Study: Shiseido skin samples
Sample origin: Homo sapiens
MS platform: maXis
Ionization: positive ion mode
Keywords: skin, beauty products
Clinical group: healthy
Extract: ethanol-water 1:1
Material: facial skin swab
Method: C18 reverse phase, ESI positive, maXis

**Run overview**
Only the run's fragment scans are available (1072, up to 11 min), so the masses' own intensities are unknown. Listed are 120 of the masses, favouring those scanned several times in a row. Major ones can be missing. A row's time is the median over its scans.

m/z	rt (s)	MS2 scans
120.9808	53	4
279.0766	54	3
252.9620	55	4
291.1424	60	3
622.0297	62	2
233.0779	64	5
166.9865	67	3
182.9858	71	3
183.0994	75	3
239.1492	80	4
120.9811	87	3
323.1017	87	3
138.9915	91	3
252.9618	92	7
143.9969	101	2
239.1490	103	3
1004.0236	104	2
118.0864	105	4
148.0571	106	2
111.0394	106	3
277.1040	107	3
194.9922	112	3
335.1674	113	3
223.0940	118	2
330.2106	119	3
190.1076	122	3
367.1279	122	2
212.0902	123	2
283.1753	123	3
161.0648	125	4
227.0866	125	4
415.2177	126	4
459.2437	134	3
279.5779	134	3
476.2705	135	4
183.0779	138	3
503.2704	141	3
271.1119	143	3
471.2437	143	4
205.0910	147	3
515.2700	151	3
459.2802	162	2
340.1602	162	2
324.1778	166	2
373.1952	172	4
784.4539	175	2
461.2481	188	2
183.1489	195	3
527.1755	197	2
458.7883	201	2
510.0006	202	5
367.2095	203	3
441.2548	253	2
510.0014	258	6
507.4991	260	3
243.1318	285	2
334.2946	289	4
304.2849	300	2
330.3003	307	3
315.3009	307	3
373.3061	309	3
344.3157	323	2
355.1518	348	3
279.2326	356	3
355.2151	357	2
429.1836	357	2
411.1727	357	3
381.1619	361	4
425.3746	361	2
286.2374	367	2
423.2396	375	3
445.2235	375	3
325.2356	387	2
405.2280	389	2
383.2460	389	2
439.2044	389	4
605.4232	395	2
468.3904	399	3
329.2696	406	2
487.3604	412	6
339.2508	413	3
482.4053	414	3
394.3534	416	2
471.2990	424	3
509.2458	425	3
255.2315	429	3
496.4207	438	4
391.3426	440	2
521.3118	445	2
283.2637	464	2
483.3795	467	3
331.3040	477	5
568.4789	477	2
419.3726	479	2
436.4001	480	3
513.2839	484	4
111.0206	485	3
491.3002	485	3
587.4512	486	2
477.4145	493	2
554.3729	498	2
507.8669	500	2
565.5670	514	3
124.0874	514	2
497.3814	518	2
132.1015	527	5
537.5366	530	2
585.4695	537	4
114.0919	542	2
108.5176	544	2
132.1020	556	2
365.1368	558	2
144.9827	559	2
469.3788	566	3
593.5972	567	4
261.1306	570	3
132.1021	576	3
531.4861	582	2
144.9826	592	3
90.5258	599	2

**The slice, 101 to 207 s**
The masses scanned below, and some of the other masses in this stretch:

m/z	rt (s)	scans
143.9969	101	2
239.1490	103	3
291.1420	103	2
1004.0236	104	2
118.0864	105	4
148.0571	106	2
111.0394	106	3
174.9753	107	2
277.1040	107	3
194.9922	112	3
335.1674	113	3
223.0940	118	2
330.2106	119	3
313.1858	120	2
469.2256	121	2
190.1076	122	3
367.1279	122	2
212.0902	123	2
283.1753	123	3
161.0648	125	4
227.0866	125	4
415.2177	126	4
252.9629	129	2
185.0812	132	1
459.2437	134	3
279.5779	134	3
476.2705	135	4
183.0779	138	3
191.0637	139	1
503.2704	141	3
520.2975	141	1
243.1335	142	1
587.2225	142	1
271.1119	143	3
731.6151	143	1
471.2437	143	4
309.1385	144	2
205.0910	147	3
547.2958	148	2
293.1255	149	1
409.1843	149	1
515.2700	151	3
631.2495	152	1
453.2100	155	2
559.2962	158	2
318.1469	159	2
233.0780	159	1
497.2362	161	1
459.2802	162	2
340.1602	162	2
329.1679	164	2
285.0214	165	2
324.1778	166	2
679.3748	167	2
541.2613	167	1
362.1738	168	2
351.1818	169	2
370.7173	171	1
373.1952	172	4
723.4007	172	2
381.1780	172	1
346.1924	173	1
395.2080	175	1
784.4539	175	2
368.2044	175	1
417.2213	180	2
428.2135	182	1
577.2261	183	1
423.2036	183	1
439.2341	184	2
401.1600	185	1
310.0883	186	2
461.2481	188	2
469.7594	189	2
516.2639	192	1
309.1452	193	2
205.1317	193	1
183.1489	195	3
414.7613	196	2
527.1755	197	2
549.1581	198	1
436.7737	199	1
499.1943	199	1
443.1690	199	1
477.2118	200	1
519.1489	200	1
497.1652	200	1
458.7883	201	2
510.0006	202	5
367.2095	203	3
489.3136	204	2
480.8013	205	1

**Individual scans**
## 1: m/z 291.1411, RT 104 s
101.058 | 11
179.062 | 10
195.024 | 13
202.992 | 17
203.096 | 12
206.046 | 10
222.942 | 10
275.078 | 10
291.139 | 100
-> Best ion formula, uncertain: C11H24NaO7+. Another ion of the same compound would help confirm this.

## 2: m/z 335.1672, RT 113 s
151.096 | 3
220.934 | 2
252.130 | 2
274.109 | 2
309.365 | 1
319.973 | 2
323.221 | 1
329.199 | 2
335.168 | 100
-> The ion is C13H28NaO8+. Another ion of the same compound would help confirm this.

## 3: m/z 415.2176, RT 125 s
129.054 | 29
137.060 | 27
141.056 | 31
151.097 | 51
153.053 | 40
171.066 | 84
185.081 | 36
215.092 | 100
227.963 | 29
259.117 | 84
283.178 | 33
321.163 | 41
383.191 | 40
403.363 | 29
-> Mass differences fit CH4O to 383.191, C5H8O4 to 283.178. Formula: undetermined. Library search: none.

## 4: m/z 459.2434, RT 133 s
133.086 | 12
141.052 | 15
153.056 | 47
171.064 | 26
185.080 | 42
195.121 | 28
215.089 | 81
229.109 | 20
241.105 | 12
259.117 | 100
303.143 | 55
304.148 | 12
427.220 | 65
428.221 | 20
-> Mass differences fit CH4O to 427.220. Formula: undetermined. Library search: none.

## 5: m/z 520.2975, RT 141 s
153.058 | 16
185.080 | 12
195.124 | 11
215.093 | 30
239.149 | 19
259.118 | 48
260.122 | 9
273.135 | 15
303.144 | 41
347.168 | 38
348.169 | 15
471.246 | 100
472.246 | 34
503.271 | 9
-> Formula: undetermined. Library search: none.

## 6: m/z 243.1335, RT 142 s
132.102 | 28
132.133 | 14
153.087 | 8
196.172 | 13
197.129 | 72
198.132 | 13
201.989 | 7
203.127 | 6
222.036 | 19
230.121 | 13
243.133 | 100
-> Tentatively PyroglutamylIsoleucine, CCC(C)C(NC(=O)C1CCC(=O)N1)C(=O)O or a related isomer (C11H18N2O4, [M+H]+). Confidence 0.63.
Fragment ions: 132.102: C6H14NO2+; 153.087: C4H13N2O4+ (loss of C7H6); 197.129: C10H17N2O2+ (loss of CH2O2); 203.127: C10H19O4+ (loss of CN2); 243.133: C11H19N2O4+ precursor

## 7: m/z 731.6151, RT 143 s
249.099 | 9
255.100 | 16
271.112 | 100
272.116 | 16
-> Tentative formulas, best first: C41H83N2O8+ 0.09. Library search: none.

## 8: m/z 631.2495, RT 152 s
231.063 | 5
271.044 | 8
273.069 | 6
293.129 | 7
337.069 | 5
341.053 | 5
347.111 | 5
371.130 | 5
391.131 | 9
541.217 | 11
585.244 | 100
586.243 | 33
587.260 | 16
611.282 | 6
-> Mass differences fit CO2 to 587.260, CH2O2 to 585.244. Tentative formulas, best first: C31H39N2O12+ 0.20; C24H43N2O17+ 0.08. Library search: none.

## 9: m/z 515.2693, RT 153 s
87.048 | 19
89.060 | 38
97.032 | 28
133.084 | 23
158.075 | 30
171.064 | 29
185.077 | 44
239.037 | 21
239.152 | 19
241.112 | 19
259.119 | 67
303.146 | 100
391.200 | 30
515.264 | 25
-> Low-mass fragments fit 89.060 C4H9O2+. Formula: undetermined. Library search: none.

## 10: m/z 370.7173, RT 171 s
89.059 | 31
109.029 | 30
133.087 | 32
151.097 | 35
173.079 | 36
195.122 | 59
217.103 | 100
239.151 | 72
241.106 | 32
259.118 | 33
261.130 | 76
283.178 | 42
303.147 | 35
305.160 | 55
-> Low-mass fragments fit 89.059 C4H9O2+. Formula: undetermined. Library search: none.

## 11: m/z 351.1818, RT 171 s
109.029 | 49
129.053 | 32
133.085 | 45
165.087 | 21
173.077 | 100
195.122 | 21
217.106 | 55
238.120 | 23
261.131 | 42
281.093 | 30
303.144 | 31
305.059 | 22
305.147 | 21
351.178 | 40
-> Formula: undetermined. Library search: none.

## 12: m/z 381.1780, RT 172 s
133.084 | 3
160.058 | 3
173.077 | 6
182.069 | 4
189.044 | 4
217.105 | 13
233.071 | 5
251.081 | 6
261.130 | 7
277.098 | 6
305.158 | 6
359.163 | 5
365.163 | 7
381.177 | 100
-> Formula: undetermined. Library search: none.

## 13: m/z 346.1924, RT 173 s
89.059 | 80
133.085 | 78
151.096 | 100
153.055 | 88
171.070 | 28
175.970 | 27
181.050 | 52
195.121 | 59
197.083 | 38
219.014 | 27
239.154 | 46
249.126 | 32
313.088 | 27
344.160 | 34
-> Low-mass fragments fit 89.059 C4H9O2+. Formula: undetermined. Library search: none.

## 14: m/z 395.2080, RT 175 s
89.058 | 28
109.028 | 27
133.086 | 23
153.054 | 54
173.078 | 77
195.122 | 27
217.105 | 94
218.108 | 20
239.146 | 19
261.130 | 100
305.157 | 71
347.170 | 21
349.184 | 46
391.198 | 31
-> Low-mass fragments fit 89.058 C4H9O2+. Formula: undetermined. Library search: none.

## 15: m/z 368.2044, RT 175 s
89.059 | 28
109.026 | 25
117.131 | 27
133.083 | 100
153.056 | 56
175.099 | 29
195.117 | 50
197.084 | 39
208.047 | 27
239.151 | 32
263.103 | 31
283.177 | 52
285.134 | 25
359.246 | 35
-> Low-mass fragments fit 89.059 C4H9O2+. Formula: undetermined. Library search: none.

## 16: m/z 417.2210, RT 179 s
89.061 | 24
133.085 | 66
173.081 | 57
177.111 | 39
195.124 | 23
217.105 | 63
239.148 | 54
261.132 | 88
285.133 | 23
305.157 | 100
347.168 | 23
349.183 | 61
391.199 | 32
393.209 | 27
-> Low-mass fragments fit 89.061 C4H9O2+. Formula: undetermined. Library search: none.

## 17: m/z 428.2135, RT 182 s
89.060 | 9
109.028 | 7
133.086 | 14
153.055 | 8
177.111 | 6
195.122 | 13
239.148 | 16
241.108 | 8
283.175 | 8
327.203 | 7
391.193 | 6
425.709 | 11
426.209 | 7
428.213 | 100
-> Low-mass fragments fit 89.060 C4H9O2+. Tentative formulas, best first: C17H34NO11+ 0.44. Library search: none.

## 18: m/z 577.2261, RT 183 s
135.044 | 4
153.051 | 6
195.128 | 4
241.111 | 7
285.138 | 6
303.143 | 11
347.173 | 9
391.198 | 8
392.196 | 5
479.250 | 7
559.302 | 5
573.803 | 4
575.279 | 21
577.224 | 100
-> Best ion formula, uncertain: C27H38NaO12+. Another ion of the same compound would help confirm this.

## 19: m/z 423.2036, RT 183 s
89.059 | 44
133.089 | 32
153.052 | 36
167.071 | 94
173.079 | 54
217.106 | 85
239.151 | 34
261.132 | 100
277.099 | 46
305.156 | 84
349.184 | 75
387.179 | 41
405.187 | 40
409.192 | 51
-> C22H31O8+; most likely C22H30O8 as [M+H]+. No structure assigned. A better scan would help confirm this. Confidence 0.75.
Ranked candidates for C22H30O8 [M+H]+: 5,5'-Dimethoxysecoisolariciresinol, COc1cc(CC(CO)C(CO)Cc2cc(OC)c(O)c(OC)c2)cc(OC)c1O: 28%; something else: 72%
Fragment ions: 89.059: C4H9O2+; 167.071: C9H11O3+; 173.079: C8H13O4+; 217.106: C10H17O5+; 239.151: C10H23O6+; 261.132: C12H21O6+; 387.179: C22H27O6+ (loss of 2 H2O); 405.187: C22H29O7+ (loss of H2O)

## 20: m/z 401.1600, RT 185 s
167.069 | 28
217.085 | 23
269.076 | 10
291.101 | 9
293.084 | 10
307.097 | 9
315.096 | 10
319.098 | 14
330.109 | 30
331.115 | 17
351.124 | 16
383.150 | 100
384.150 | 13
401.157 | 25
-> Best ion formula, uncertain: C22H25O7+. Confidence 0.86.
Fragment ions: 167.069: C9H11O3+; 217.085: C13H13O3+; 291.101: C19H15O3+; 307.097: C19H15O4+; 319.098: C20H15O4+; 331.115: C18H19O6+ (loss of C4H6O); 351.124: C21H19O5+; 383.150: C22H23O6+ (loss of H2O); 401.157: C22H25O7+ precursor

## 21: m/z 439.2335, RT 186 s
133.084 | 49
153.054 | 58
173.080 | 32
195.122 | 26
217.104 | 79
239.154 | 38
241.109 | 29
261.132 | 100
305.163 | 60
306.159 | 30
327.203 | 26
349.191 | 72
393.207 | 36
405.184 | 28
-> Formula: undetermined. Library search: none.

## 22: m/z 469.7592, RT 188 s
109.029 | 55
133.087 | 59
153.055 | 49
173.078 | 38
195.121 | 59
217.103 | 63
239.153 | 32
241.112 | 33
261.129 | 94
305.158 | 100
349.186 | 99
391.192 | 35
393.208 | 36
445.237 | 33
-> Formula: undetermined. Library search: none.

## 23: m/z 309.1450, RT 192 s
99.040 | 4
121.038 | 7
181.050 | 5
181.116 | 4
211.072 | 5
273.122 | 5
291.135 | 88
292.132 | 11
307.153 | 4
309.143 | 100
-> C15H21N2O5+; most likely C15H20N2O5 as [M+H]+. No structure assigned. Confidence 0.80.
Fragment ions: 121.038: C6H5N2O+; 181.050: C9H9O4+; 211.072: C9H11N2O4+ (loss of C6H10O); 273.122: C15H17N2O3+ (loss of 2 H2O); 291.135: C15H19N2O4+ (loss of H2O); 309.143: C15H21N2O5+ precursor

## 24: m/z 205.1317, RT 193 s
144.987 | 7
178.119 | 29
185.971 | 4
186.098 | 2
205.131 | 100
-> The ion is C10H18N2NaO+. A better scan would help confirm this. Confidence 0.92.
Fragment ions: 178.119: C9H17NNaO+ (loss of HCN); 205.131: C10H18N2NaO+ precursor

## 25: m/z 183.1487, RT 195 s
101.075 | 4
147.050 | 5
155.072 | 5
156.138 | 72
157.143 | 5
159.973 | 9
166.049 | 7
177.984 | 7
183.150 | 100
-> C10H19N2O+; most likely C10H18N2O as [M+H]+. No structure assigned. A better scan would help confirm this. Confidence 0.89.
Fragment ions: 156.138: C9H18NO+ (loss of HCN); 183.150: C10H19N2O+ precursor

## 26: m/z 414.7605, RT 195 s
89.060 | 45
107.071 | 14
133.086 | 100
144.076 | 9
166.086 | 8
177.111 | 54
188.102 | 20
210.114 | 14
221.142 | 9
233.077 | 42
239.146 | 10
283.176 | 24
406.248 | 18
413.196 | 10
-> Low-mass fragments fit 89.060 C4H9O2+. Formula: undetermined. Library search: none.

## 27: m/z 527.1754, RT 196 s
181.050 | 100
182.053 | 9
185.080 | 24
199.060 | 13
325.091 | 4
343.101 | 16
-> Tentatively COc1cc(C(=O)OCC2OC(Oc3cc(OC)c(OC)c(OC)c3)C(O)C(O)C2O)cc(OC)c1O or a related isomer (C24H30O13, [M+H]+). Confidence 0.53.
Ranked candidates for C24H30O13 [M+H]+: COc1cc(C(=O)OCC2OC(Oc3cc(OC)c(OC)c(OC)c3)C(O)C(O)C2O)cc(OC)c1O: 12%; COc1cc(OC)c(OC2OC(COC(=O)c3cc(OC)c(O)c(OC)c3)C(O)C(O)C2O)c(OC)c1 (in silico): 4%; something else: 84%
Fragment ions: 181.050: C9H9O4+; 185.080: C9H13O4+; 199.060: C9H11O5+; 325.091: C15H17O8+; 343.101: C15H19O9+

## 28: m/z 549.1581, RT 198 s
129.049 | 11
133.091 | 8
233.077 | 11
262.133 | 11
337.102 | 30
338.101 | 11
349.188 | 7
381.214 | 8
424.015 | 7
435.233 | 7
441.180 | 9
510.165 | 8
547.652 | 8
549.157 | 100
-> Comes out with scan 27, and the two masses fit one molecule, C24H30O13, as [M+H]+ there and [M+Na]+ here. The ion is then C24H30NaO13+.

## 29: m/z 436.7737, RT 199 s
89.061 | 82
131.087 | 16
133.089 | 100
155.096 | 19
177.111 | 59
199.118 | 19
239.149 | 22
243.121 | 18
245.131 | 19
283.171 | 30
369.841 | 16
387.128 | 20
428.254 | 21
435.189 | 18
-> Low-mass fragments fit 89.061 C4H9O2+. Formula: undetermined. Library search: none.

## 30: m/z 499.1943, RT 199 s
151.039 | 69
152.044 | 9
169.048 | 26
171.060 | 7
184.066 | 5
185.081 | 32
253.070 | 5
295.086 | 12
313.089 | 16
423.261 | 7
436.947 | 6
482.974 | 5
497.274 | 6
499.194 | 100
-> Best ion formula, uncertain: C25H32NaO9+. Another ion of the same compound would help confirm this. Confidence 0.71.
Fragment ions: 151.039: C8H7O3+; 169.048: C6H10NaO4+; 499.194: C25H32NaO9+ precursor

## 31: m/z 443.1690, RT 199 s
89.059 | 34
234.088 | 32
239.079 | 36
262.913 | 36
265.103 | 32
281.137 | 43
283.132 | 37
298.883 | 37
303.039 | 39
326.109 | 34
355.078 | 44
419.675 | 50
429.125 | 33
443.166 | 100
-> Best ion formula, uncertain: C22H28NaO8+. A better scan would help confirm this. Some main peaks are unassigned, so the spectrum may be mixed.

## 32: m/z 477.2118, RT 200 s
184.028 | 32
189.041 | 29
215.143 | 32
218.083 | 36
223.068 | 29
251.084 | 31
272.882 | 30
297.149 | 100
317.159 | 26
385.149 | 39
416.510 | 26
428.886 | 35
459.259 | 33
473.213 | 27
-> Best ion formula, uncertain: C25H33O9+. A better scan would help confirm this.

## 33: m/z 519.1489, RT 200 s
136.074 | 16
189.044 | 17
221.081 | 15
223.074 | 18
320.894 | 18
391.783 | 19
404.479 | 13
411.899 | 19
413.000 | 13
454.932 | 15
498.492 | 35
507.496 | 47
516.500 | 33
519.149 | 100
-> Best ion formula, uncertain: C23H28NaO12+. Another ion of the same compound would help confirm this. Some main peaks are unassigned, so the spectrum may be mixed.

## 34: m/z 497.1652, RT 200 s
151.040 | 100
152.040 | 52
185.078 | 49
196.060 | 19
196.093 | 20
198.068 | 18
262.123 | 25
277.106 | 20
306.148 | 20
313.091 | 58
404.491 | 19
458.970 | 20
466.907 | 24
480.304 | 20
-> Best ion formula, uncertain: C23H29O12+. Some main peaks are unassigned, so the spectrum may be mixed.

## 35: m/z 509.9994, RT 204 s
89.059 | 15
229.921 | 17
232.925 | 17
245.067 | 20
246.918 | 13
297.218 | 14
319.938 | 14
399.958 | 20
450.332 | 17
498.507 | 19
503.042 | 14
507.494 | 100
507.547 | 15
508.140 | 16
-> Low-mass fragments fit 89.059 C4H9O2+. Formula: undetermined. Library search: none.

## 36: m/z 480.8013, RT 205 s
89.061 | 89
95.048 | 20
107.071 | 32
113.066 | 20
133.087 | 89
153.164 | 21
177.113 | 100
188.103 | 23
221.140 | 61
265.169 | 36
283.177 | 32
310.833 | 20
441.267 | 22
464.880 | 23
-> Low-mass fragments fit 153.164 C11H21+, 89.061 C4H9O2+. Formula: undetermined. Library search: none.

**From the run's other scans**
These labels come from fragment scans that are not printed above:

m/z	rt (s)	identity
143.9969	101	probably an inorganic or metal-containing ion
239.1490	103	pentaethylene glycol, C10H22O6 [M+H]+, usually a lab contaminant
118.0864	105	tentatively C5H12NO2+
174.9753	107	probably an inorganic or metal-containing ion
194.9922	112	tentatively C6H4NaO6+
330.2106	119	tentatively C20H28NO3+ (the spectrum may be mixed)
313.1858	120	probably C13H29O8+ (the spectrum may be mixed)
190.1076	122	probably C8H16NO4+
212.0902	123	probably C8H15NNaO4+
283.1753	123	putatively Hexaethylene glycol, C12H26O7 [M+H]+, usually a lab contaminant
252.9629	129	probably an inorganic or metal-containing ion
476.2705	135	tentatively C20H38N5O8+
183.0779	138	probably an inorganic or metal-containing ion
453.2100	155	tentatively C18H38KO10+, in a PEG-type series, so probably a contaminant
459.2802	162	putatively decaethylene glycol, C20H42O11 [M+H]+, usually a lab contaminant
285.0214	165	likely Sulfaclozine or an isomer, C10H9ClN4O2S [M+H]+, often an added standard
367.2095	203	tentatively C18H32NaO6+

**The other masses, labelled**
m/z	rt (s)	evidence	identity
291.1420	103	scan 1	tentatively C11H24NaO7+
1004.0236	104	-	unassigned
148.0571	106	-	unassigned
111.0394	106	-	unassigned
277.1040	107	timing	probably [M+K]+ of the molecule that gives 239.1490 (pentaethylene glycol), usually a lab contaminant
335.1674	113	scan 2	probably C13H28NaO8+
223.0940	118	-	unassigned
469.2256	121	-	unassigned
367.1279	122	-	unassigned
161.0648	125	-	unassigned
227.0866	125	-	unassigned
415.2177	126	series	probably an ethoxylated polymer, one of a series with steps of C2H4O
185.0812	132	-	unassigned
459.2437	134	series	probably an ethoxylated polymer, one of a series with steps of C2H4O
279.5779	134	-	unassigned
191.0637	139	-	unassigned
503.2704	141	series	probably an ethoxylated polymer, one of a series with steps of C2H4O
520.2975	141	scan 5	unassigned
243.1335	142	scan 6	tentatively PyroglutamylIsoleucine or an isomer, C11H18N2O4 [M+H]+
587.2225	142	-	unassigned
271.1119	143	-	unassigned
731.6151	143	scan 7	unassigned
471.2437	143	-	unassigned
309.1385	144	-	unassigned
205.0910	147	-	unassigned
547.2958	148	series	probably an ethoxylated polymer, one of a series with steps of C2H4O
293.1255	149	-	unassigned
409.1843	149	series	probably an ethoxylated polymer, one of a series with steps of C2H4O
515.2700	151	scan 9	unassigned
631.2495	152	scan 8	unassigned
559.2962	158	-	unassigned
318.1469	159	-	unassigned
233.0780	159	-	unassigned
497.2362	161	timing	probably [M+K]+ of the molecule that gives 459.2802 (putatively decaethylene glycol), usually a lab contaminant
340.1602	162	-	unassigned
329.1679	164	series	probably an ethoxylated polymer, one of a series with steps of C2H4O
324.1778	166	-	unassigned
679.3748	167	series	probably an ethoxylated polymer, one of a series with steps of C2H4O
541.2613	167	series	probably an ethoxylated polymer, one of a series with steps of C2H4O
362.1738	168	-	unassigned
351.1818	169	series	probably an ethoxylated polymer, one of a series with steps of C2H4O
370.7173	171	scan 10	unassigned
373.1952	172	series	probably an ethoxylated polymer, one of a series with steps of C2H4O
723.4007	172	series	probably an ethoxylated polymer, one of a series with steps of C2H4O
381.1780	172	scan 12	unassigned
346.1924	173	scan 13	unassigned
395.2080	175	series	probably an ethoxylated polymer, one of a series with steps of C2H4O
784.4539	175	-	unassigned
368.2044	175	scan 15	unassigned
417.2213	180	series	probably an ethoxylated polymer, one of a series with steps of C2H4O
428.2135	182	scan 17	unassigned
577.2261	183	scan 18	tentatively C27H38NaO12+
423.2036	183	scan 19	probably C22H30O8 [M+H]+
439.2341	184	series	probably an ethoxylated polymer, one of a series with steps of C2H4O
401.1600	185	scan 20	tentatively C22H25O7+
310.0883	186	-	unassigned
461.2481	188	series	probably an ethoxylated polymer, one of a series with steps of C2H4O
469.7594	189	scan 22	unassigned
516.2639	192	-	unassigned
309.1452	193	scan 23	probably C15H20N2O5 [M+H]+
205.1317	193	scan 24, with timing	probably [M+Na]+ of the molecule that gives 183.1489 (C10H18N2O)
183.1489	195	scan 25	probably C10H18N2O [M+H]+
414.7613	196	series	probably an ethoxylated polymer, one of a series with steps of C2H4O
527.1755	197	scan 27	tentatively COc1cc(C(=O)OCC2OC(Oc3cc(OC)c(OC)c(OC)c3)C(O)C(O)C2O)cc(OC)c1O or an isomer, C24H30O13 [M+H]+
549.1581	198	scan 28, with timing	probably [M+Na]+ of the molecule that gives 527.1755 (C24H30O13)
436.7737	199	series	probably an ethoxylated polymer, one of a series with steps of C2H4O
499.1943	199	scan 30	tentatively C25H32NaO9+
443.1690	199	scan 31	tentatively C22H28NaO8+ (the spectrum may be mixed)
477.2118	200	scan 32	tentatively C25H33O9+
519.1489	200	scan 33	tentatively C23H28NaO12+ (the spectrum may be mixed)
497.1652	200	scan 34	tentatively C23H29O12+ (the spectrum may be mixed)
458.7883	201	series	probably an ethoxylated polymer, one of a series with steps of C2H4O
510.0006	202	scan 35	unassigned
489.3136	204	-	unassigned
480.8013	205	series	probably an ethoxylated polymer, one of a series with steps of C2H4O

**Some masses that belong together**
- At 103 s, 2 masses probably come from one molecule, pentaethylene glycol (C10H22O6), usually a lab contaminant: 239.1490 [M+H]+ and 277.1040 [M+K]+.
- At 162 s, 2 masses probably come from one molecule, putatively decaethylene glycol (C20H42O11), usually a lab contaminant: 459.2802 [M+H]+ and 497.2362 [M+K]+.
- At 195 s, 2 masses probably come from one molecule, C10H18N2O: 183.1489 [M+H]+ and 205.1317 [M+Na]+.
- At 197 s, 2 masses probably come from one molecule, tentatively COc1cc(C(=O)OCC2OC(Oc3cc(OC)c(OC)c(OC)c3)C(O)C(O)C2O)cc(OC)c1O or an isomer (C24H30O13): 527.1755 [M+H]+ and 549.1581 [M+Na]+.